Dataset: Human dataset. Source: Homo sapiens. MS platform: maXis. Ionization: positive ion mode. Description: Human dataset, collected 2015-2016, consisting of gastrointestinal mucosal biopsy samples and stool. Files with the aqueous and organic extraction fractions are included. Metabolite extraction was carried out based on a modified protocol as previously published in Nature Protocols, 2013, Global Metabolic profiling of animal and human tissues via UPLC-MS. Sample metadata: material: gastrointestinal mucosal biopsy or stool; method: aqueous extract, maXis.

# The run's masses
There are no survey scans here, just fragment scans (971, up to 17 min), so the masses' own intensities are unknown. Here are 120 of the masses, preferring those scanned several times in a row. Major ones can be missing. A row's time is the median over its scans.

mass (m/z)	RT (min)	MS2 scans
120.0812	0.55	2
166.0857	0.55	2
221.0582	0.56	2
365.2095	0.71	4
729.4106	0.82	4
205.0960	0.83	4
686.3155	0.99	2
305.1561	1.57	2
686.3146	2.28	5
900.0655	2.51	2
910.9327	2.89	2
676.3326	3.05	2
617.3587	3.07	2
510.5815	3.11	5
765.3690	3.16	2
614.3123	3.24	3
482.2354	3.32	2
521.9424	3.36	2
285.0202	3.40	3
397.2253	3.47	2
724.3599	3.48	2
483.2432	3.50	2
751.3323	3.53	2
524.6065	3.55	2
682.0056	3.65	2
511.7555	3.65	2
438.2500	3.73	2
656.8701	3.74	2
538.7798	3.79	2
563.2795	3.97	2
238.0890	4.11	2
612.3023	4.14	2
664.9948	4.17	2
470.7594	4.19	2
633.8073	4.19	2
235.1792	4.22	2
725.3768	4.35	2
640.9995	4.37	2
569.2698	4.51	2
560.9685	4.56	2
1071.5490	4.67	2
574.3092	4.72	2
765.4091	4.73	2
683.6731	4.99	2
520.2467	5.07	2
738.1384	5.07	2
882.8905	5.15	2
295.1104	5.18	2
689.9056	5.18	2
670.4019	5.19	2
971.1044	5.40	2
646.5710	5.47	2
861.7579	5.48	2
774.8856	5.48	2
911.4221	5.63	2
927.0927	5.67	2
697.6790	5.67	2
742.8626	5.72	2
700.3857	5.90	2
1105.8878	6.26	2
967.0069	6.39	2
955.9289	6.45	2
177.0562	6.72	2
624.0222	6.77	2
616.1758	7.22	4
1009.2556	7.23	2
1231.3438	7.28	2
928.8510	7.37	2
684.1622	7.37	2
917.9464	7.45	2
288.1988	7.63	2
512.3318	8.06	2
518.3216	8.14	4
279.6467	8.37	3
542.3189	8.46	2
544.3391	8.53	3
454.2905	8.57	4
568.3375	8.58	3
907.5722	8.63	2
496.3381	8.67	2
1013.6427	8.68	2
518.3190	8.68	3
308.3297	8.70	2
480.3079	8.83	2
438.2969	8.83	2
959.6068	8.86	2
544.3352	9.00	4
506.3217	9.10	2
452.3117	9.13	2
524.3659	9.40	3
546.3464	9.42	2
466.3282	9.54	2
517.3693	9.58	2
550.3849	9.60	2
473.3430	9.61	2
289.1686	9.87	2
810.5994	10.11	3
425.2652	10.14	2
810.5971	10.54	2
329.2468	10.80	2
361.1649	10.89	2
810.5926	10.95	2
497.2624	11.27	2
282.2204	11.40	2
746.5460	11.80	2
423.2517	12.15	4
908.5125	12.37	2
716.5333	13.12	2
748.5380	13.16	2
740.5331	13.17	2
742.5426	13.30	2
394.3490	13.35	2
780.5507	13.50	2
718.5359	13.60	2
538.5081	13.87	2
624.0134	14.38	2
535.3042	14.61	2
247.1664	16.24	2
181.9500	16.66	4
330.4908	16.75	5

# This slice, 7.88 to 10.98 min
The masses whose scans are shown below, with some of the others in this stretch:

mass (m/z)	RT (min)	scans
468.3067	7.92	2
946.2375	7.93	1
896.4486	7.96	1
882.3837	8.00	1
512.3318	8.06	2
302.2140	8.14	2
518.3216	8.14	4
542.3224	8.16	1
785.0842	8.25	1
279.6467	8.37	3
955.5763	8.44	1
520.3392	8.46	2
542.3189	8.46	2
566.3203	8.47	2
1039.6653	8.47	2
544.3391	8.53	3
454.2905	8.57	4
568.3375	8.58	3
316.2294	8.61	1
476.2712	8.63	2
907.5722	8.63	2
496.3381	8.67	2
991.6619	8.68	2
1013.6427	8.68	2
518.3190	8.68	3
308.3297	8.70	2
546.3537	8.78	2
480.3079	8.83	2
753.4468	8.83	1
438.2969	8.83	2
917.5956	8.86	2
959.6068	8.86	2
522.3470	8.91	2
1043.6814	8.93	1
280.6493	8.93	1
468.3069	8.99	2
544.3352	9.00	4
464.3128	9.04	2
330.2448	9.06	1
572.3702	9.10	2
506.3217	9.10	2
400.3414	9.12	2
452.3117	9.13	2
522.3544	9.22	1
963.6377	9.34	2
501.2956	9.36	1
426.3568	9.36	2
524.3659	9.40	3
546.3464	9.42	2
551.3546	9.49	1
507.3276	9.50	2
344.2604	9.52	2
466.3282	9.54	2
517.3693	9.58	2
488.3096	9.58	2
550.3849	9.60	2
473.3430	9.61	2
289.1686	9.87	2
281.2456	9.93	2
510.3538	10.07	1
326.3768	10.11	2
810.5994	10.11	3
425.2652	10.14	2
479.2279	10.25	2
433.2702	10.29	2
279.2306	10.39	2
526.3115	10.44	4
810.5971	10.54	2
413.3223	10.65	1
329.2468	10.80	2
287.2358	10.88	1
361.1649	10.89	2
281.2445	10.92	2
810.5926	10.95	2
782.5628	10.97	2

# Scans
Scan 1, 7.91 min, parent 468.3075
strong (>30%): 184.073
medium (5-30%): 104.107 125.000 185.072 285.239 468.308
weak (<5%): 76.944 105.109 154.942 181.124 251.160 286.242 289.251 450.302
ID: Level 3: LPC 14:0 | C22H46NO7P | [M+H]+.
Peaks:
  m/z 104.107 C5H14NO+
  m/z 125.000 C2H6O4P+
  m/z 184.073 C5H15NO4P+
  m/z 285.239 C17H33O3+
  m/z 468.308 C22H47NO7P+ precursor

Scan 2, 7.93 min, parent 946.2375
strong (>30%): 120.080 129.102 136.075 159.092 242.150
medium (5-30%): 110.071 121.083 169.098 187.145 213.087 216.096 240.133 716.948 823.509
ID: No annotation.

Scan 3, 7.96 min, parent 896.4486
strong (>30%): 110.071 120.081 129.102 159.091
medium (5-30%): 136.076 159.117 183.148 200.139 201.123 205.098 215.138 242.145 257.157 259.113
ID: Fragments with one fitting formula: 159.117 C12H15+.

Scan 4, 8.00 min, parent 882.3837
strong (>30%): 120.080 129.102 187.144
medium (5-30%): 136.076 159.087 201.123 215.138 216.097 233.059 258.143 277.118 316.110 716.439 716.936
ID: No confident match or formula.

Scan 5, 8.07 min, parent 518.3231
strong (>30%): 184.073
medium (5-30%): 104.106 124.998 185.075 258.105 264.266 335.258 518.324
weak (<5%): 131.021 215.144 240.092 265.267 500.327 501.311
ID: [M+H]+ of LPC 18:3, C26H48NO7P (rule-based lipid annotation). Double-bond position and branching are not determined.
Peaks:
  m/z 104.106 C5H14NO+
  m/z 124.998 C2H6O4P+
  m/z 184.073 C5H15NO4P+
  m/z 264.266 C18H34N+
  m/z 335.258 C21H35O3+
  m/z 518.324 C26H49NO7P+ precursor

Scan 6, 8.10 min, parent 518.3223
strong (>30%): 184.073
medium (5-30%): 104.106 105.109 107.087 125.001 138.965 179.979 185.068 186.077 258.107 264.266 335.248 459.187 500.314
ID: Level 3: LPC 18:3 | C26H48NO7P | [M+H]+.
Peaks:
  m/z 104.106 C5H14NO+
  m/z 184.073 C5H15NO4P+
  m/z 258.107 C8H21NO6P+
  m/z 264.266 C18H34N+
  m/z 500.314 C26H47NO6P+ loss of H2O

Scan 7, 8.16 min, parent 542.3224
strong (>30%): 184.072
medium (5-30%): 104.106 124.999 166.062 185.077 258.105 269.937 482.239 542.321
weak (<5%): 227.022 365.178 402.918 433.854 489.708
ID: lysophosphatidylcholine; LPC 20:5; C28H48NO7P; [M+H]+.
Peaks:
  m/z 104.106 C5H14NO+
  m/z 124.999 C2H6O4P+
  m/z 166.062 C5H13NO3P+
  m/z 184.072 C5H15NO4P+
  m/z 542.321 C28H49NO7P+ precursor

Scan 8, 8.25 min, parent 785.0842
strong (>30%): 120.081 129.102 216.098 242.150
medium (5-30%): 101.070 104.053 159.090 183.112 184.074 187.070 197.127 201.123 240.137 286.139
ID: Fragments with one fitting formula: 101.070 C4H9N2O+.

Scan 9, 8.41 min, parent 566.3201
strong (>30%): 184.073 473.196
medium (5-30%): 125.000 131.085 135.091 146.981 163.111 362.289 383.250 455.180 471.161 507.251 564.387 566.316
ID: The ion is C28H50NNaO7P+. This ion alone may not settle the call. (p = 0.92).
Peaks:
  m/z 131.085 C10H11+
  m/z 146.981 C2H5NaO4P+
  m/z 163.111 C11H15O+
  m/z 566.316 C28H50NNaO7P+ precursor

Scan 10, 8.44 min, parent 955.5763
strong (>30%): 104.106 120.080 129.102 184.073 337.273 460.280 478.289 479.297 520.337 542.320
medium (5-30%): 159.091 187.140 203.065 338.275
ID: The ion is C46H89N2O14P2+. This ion alone may not settle the call. (p = 0.93).
Peaks:
  m/z 104.106 C5H14NO+
  m/z 184.073 C5H15NO4P+
  m/z 203.065 C7H11N2O5+
  m/z 542.320 C28H49NO7P+

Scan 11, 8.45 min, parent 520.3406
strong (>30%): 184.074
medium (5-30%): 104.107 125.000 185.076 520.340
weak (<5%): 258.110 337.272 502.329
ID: lysophosphatidylcholine; LPC 18:2; C26H50NO7P; [M+H]+. The chain is known only by its carbons and double bonds.
Peaks:
  m/z 104.107 C5H14NO+
  m/z 125.000 C2H6O4P+
  m/z 502.329 C26H49NO6P+ loss of H2O
  m/z 520.340 C26H51NO7P+ precursor

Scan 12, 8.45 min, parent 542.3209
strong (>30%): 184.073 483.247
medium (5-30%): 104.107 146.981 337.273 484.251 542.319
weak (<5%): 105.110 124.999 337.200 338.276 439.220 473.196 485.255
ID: Elutes with scan 11, and together they fit one molecule, C26H50NO7P, as [M+H]+ there and [M+Na]+ here. So this ion is probably C26H50NNaO7P+.
Peaks:
  m/z 104.107 C5H14NO+
  m/z 146.981 C2H5NaO4P+
  m/z 337.273 C21H37O3+
  m/z 439.220 C21H37NaO6P+
  m/z 483.247 C23H41NaO7P+ loss of C3H9N
  m/z 542.319 C26H50NNaO7P+ precursor

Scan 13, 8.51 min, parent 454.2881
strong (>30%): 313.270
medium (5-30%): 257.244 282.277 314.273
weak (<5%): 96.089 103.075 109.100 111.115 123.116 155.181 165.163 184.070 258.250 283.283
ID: The ion is C21H45NO7P+. (p = 1.00). Class: Glycerophospholipids.
Peaks:
  m/z 257.244 C16H33O2+
  m/z 282.277 C18H36NO+
  m/z 313.270 C19H37O3+

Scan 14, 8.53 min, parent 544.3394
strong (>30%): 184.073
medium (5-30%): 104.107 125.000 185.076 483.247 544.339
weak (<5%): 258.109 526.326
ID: Level 3: LPC 20:4 | C28H50NO7P | [M+H]+. The chain is known only by its carbons and double bonds.
Peaks:
  m/z 104.107 C5H14NO+
  m/z 125.000 C2H6O4P+
  m/z 526.326 C28H49NO6P+ loss of H2O
  m/z 544.339 C28H51NO7P+ precursor

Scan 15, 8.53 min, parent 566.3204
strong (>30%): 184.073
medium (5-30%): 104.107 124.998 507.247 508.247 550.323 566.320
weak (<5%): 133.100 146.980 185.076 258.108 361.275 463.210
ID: Elutes with scan 14, and together they fit one molecule, C28H50NO7P, as [M+H]+ there and [M+Na]+ here. So this ion is probably C28H50NNaO7P+.
Peaks:
  m/z 104.107 C5H14NO+
  m/z 146.980 C2H5NaO4P+
  m/z 507.247 C25H41NaO7P+ loss of C3H9N
  m/z 566.320 C28H50NNaO7P+ precursor

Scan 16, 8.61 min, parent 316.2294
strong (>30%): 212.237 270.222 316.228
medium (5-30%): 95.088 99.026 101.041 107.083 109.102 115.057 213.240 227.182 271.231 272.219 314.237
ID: Ion C17H34NO2S+, likely [M+H]+ of C17H33NO2S; structure open. (p = 0.91). Class: Carboxylic acids and derivatives.
Peaks:
  m/z 99.026 C5H7S+
  m/z 101.041 C5H9S+
  m/z 109.102 C8H13+
  m/z 115.057 C6H11S+
  m/z 212.237 C14H30N+
  m/z 227.182 C14H27S+ loss of C3H7NO2
  m/z 270.222 C16H32NS+ loss of CH2O2
  m/z 316.228 C17H34NO2S+ precursor
Candidates for C17H33NO2S [M+H]+, with the chance of each:
  0.54 2-tridecyl-1,3-thiazolidine-4-carboxylic acid, CCCCCCCCCCCCCC1NC(C(=O)O)CS1
  0.46 other

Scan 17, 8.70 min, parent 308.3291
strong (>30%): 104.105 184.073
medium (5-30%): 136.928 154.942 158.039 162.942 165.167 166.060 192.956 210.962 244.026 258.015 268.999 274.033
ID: Fragments with one fitting formula: 104.105 C5H14NO+.

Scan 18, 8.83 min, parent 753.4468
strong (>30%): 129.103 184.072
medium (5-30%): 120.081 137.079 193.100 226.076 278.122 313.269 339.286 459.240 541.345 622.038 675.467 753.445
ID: No annotation.

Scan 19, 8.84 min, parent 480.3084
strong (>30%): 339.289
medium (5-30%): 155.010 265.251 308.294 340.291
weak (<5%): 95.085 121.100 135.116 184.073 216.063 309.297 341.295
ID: Fragments are those of a lysophosphatidylethanolamine. Mass fits LPE 18:1, C23H46NO7P, as [M+H]+.
Peaks:
  m/z 155.010 C3H8O5P+
  m/z 265.251 C18H33O+
  m/z 308.294 C20H38NO+
  m/z 339.289 C21H39O3+

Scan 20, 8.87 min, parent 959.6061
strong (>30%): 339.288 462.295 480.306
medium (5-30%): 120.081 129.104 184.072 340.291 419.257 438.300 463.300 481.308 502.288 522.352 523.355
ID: Elutes with scan 19, and together they fit one molecule, C23H46NO7P, as [M+H]+ there and [2M+H]+ here. So this ion is probably C46H93N2O14P2+.
Peaks:
  m/z 184.072 C5H15NO4P+

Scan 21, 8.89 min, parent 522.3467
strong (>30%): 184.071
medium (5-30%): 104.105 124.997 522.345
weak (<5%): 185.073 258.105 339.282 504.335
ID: The ion is C26H53NO7P+. (p = 1.00). Class: Glycerophospholipids.
Peaks:
  m/z 104.105 C5H14NO+

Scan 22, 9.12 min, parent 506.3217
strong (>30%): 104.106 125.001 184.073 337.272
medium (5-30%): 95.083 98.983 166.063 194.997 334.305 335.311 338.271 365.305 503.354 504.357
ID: The ion is C25H49NO7P+. (p = 0.96). Class: Glycerophospholipids.
Peaks:
  m/z 98.983 H4O4P+
  m/z 104.106 C5H14NO+
  m/z 125.001 C2H6O4P+
  m/z 166.063 C5H13NO3P+
  m/z 184.073 C5H15NO4P+
  m/z 337.272 C21H37O3+
  m/z 365.305 C23H41O3+

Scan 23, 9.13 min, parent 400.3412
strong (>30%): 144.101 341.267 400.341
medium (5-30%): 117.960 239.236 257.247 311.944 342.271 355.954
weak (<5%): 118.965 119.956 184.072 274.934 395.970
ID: The ion is C23H46NO4+. (p = 0.99). Class: Fatty Acyls.
Peaks:
  m/z 144.101 C7H14NO2+
  m/z 239.236 C16H31O+
  m/z 257.247 C16H33O2+
  m/z 341.267 C20H37O4+ loss of C3H9N
  m/z 400.341 C23H46NO4+ precursor

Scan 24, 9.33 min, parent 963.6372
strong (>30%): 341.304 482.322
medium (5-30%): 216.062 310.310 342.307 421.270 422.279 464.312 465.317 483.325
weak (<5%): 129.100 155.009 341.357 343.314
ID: The ion is C46H97N2O14P2+. (p = 0.95). Class: Glycerophospholipids.
Peaks:
  m/z 216.062 C5H15NO6P+
  m/z 310.310 C20H40NO+

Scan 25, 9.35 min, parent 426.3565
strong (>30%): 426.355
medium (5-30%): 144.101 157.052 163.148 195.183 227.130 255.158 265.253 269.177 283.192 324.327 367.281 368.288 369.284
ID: The ion is C25H48NO4+. (p = 0.97). Class: Fatty Acyls.
Peaks:
  m/z 144.101 C7H14NO2+
  m/z 163.148 C12H19+
  m/z 255.158 C14H23O4+
  m/z 265.253 C18H33O+
  m/z 283.192 C16H27O4+
  m/z 324.327 C21H42NO+
  m/z 367.281 C22H39O4+ loss of C3H9N
  m/z 426.355 C25H48NO4+ precursor

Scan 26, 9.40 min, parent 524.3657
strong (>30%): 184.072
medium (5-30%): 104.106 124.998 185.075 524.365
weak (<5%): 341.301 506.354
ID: The ion is C26H55NO7P+. (p = 1.00). Class: Glycerophospholipids.
Peaks:
  m/z 104.106 C5H14NO+
  m/z 124.998 C2H6O4P+
  m/z 184.072 C5H15NO4P+
  m/z 341.301 C21H41O3+
  m/z 524.365 C26H55NO7P+ precursor

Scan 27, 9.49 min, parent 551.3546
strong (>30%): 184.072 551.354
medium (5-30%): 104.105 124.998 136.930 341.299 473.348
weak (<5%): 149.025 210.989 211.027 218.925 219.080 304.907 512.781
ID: Ion formula probably C27H53NO8P+. The selected precursor is its M+1 isotope peak. (p = 0.64)

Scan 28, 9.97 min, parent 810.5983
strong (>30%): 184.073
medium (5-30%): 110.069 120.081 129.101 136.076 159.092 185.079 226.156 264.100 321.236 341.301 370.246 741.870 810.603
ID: Fragments are those of a phosphatidylcholine. Mass fits PC 38:4, C46H84NO8P, as [M+H]+.
Peaks:
  m/z 136.076 C8H10NO+
  m/z 184.073 C5H15NO4P+
  m/z 226.156 C9H25NO3P+
  m/z 341.301 C21H41O3+
  m/z 810.603 C46H85NO8P+ precursor

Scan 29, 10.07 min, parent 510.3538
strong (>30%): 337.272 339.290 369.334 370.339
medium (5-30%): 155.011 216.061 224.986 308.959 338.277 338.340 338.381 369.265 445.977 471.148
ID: [M+H]+ of LPE 20:0, C25H52NO7P (rule-based lipid annotation). Branching and the place of the chain on the backbone are not determined.
Peaks:
  m/z 216.061 C5H15NO6P+
  m/z 338.340 C22H44NO+
  m/z 339.290 C21H39O3+
  m/z 369.334 C23H45O3+

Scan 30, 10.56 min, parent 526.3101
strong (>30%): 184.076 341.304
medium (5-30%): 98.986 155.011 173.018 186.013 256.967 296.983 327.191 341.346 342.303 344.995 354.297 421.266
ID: Tentatively the lipid LPS 18:0 (C24H48NO9P, [M+H]+). This scan alone may not settle the call. (p = 0.54).
Peaks:
  m/z 184.076 C12H10NO+
  m/z 327.191 C14H32O6P+
  m/z 341.304 C21H41O3+
  m/z 354.297 C21H40NO3+
  m/z 421.266 C21H42O6P+

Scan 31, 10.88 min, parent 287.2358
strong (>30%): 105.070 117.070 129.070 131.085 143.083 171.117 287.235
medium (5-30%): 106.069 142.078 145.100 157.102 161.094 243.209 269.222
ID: The ion is C20H31O+. (p = 1.00).
Peaks:
  m/z 105.070 C8H9+
  m/z 117.070 C9H9+
  m/z 129.070 C10H9+
  m/z 131.085 C10H11+
  m/z 145.100 C11H13+
  m/z 157.102 C12H13+
  m/z 161.094 C11H13O+
  m/z 171.117 C13H15+
  m/z 243.209 C18H27+ loss of C2H4O
  m/z 287.235 C20H31O+ precursor

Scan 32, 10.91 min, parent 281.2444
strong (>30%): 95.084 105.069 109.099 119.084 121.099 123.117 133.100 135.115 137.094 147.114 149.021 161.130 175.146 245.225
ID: The ion is C18H33O2+. (p = 1.00).
Peaks:
  m/z 95.084 C7H11+
  m/z 105.069 C8H9+
  m/z 109.099 C8H13+
  m/z 119.084 C9H11+
  m/z 121.099 C9H13+
  m/z 123.117 C9H15+
  m/z 133.100 C10H13+
  m/z 137.094 C9H13O+
  m/z 245.225 C18H29+ loss of 2 H2O

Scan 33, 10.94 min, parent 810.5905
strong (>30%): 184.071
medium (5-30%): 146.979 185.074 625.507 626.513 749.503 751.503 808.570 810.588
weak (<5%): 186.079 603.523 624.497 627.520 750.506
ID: Ion C46H85NO8P+, likely [M+H]+ of C46H84NO8P; structure open. (p = 0.88). Class: Glycerophospholipids. This scan alone may not settle the call.
Peaks:
  m/z 184.071 C5H15NO4P+
  m/z 810.588 C46H85NO8P+ precursor

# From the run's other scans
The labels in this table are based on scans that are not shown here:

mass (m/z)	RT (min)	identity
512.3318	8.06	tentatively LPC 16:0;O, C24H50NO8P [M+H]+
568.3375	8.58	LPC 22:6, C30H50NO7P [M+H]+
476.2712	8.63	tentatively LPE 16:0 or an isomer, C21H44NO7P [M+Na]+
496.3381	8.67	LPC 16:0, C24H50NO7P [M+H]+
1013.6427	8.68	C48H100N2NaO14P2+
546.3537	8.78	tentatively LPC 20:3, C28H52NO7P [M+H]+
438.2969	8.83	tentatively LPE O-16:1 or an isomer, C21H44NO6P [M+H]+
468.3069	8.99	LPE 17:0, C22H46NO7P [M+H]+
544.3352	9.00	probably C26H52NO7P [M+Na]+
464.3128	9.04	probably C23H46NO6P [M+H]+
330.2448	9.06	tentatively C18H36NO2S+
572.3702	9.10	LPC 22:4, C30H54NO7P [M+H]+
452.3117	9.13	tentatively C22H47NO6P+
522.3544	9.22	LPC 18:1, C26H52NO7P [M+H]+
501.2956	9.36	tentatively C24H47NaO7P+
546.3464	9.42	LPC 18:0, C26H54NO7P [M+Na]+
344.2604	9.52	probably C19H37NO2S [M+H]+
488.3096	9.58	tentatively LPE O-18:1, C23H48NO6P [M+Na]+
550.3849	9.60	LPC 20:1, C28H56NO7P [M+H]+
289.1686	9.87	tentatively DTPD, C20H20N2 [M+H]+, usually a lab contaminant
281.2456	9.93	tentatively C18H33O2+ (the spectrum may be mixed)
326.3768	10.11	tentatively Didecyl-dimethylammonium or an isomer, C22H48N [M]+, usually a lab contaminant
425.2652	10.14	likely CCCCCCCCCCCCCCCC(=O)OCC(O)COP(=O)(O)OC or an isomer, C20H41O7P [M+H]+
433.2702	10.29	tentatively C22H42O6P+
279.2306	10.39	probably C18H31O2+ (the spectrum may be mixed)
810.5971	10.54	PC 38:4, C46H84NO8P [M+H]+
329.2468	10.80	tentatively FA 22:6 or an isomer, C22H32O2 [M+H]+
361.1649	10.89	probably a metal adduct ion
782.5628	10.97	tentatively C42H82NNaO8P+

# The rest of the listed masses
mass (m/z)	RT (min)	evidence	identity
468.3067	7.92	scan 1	LPC 14:0, C22H46NO7P [M+H]+
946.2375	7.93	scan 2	not assigned
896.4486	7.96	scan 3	not assigned
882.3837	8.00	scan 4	not assigned
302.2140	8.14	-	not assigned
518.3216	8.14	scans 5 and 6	LPC 18:3, C26H48NO7P [M+H]+
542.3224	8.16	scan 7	LPC 20:5, C28H48NO7P [M+H]+
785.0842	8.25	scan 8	not assigned
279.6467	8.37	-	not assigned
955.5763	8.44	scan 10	probably C46H89N2O14P2+
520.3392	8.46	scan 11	LPC 18:2, C26H50NO7P [M+H]+
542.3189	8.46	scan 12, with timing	probably [M+Na]+ of the molecule that gives 520.3392 (LPC 18:2)
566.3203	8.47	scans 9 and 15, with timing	probably [M+Na]+ of the molecule that gives 544.3391 (LPC 20:4)
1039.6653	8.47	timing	probably [2M+H]+ of the molecule that gives 520.3392 (LPC 18:2)
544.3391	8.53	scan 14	LPC 20:4, C28H50NO7P [M+H]+
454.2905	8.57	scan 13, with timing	probably [M+H]+ of the molecule that gives 476.2712 (tentatively LPE 16:0 or an isomer)
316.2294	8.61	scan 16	probably C17H33NO2S [M+H]+
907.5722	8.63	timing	probably [2M+H]+ of the molecule that gives 476.2712 (tentatively LPE 16:0 or an isomer)
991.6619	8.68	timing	probably [2M+H]+ of the molecule that gives 496.3381 (LPC 16:0)
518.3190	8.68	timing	probably [M+Na]+ of the molecule that gives 496.3381 (LPC 16:0)
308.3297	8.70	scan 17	not assigned
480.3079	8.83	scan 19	LPE 18:1, C23H46NO7P [M+H]+
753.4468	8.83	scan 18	not assigned
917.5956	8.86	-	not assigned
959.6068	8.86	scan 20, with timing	probably [2M+H]+ of the molecule that gives 480.3079 (LPE 18:1)
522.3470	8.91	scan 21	C26H53NO7P+
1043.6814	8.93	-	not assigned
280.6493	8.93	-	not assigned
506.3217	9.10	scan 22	C25H49NO7P+
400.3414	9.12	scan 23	C23H46NO4+
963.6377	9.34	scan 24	C46H97N2O14P2+
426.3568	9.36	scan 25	C25H48NO4+
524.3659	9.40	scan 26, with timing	probably [M+H]+ of the molecule that gives 546.3464 (LPC 18:0)
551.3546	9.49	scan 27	perhaps an isotope peak of C27H53NO8P+
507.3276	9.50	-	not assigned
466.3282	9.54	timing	probably [M+H]+ of the molecule that gives 488.3096 (tentatively LPE O-18:1)
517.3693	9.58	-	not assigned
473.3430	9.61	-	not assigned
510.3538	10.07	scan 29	LPE 20:0, C25H52NO7P [M+H]+
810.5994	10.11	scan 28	PC 38:4, C46H84NO8P [M+H]+
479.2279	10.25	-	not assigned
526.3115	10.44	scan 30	tentatively LPS 18:0, C24H48NO9P [M+H]+
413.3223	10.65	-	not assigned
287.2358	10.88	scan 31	C20H31O+
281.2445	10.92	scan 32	C18H33O2+
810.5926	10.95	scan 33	probably C46H84NO8P [M+H]+

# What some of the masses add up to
- At 8.46 min, 3 masses probably come from one molecule, LPC 18:2 (C26H50NO7P): 520.3392 [M+H]+, 542.3189 [M+Na]+ and 1039.6653 [2M+H]+.
- At 8.53 min, 2 masses probably come from one molecule, LPC 20:4 (C28H50NO7P): 544.3391 [M+H]+ and 566.3203 [M+Na]+.
- At 8.63 min, 3 masses probably come from one molecule, tentatively LPE 16:0 or an isomer (C21H44NO7P): 476.2712 [M+Na]+, 454.2905 [M+H]+ and 907.5722 [2M+H]+.
- At 8.67 min, 3 masses probably come from one molecule, LPC 16:0 (C24H50NO7P): 496.3381 [M+H]+, 518.3190 [M+Na]+ and 991.6619 [2M+H]+.
- At 8.83 min, 2 masses probably come from one molecule, LPE 18:1 (C23H46NO7P): 480.3079 [M+H]+ and 959.6068 [2M+H]+.
- At 9.42 min, 2 masses probably come from one molecule, LPC 18:0 (C26H54NO7P): 546.3464 [M+Na]+ and 524.3659 [M+H]+.
- At 9.58 min, 2 masses probably come from one molecule, tentatively LPE O-18:1 (C23H48NO6P): 488.3096 [M+Na]+ and 466.3282 [M+H]+.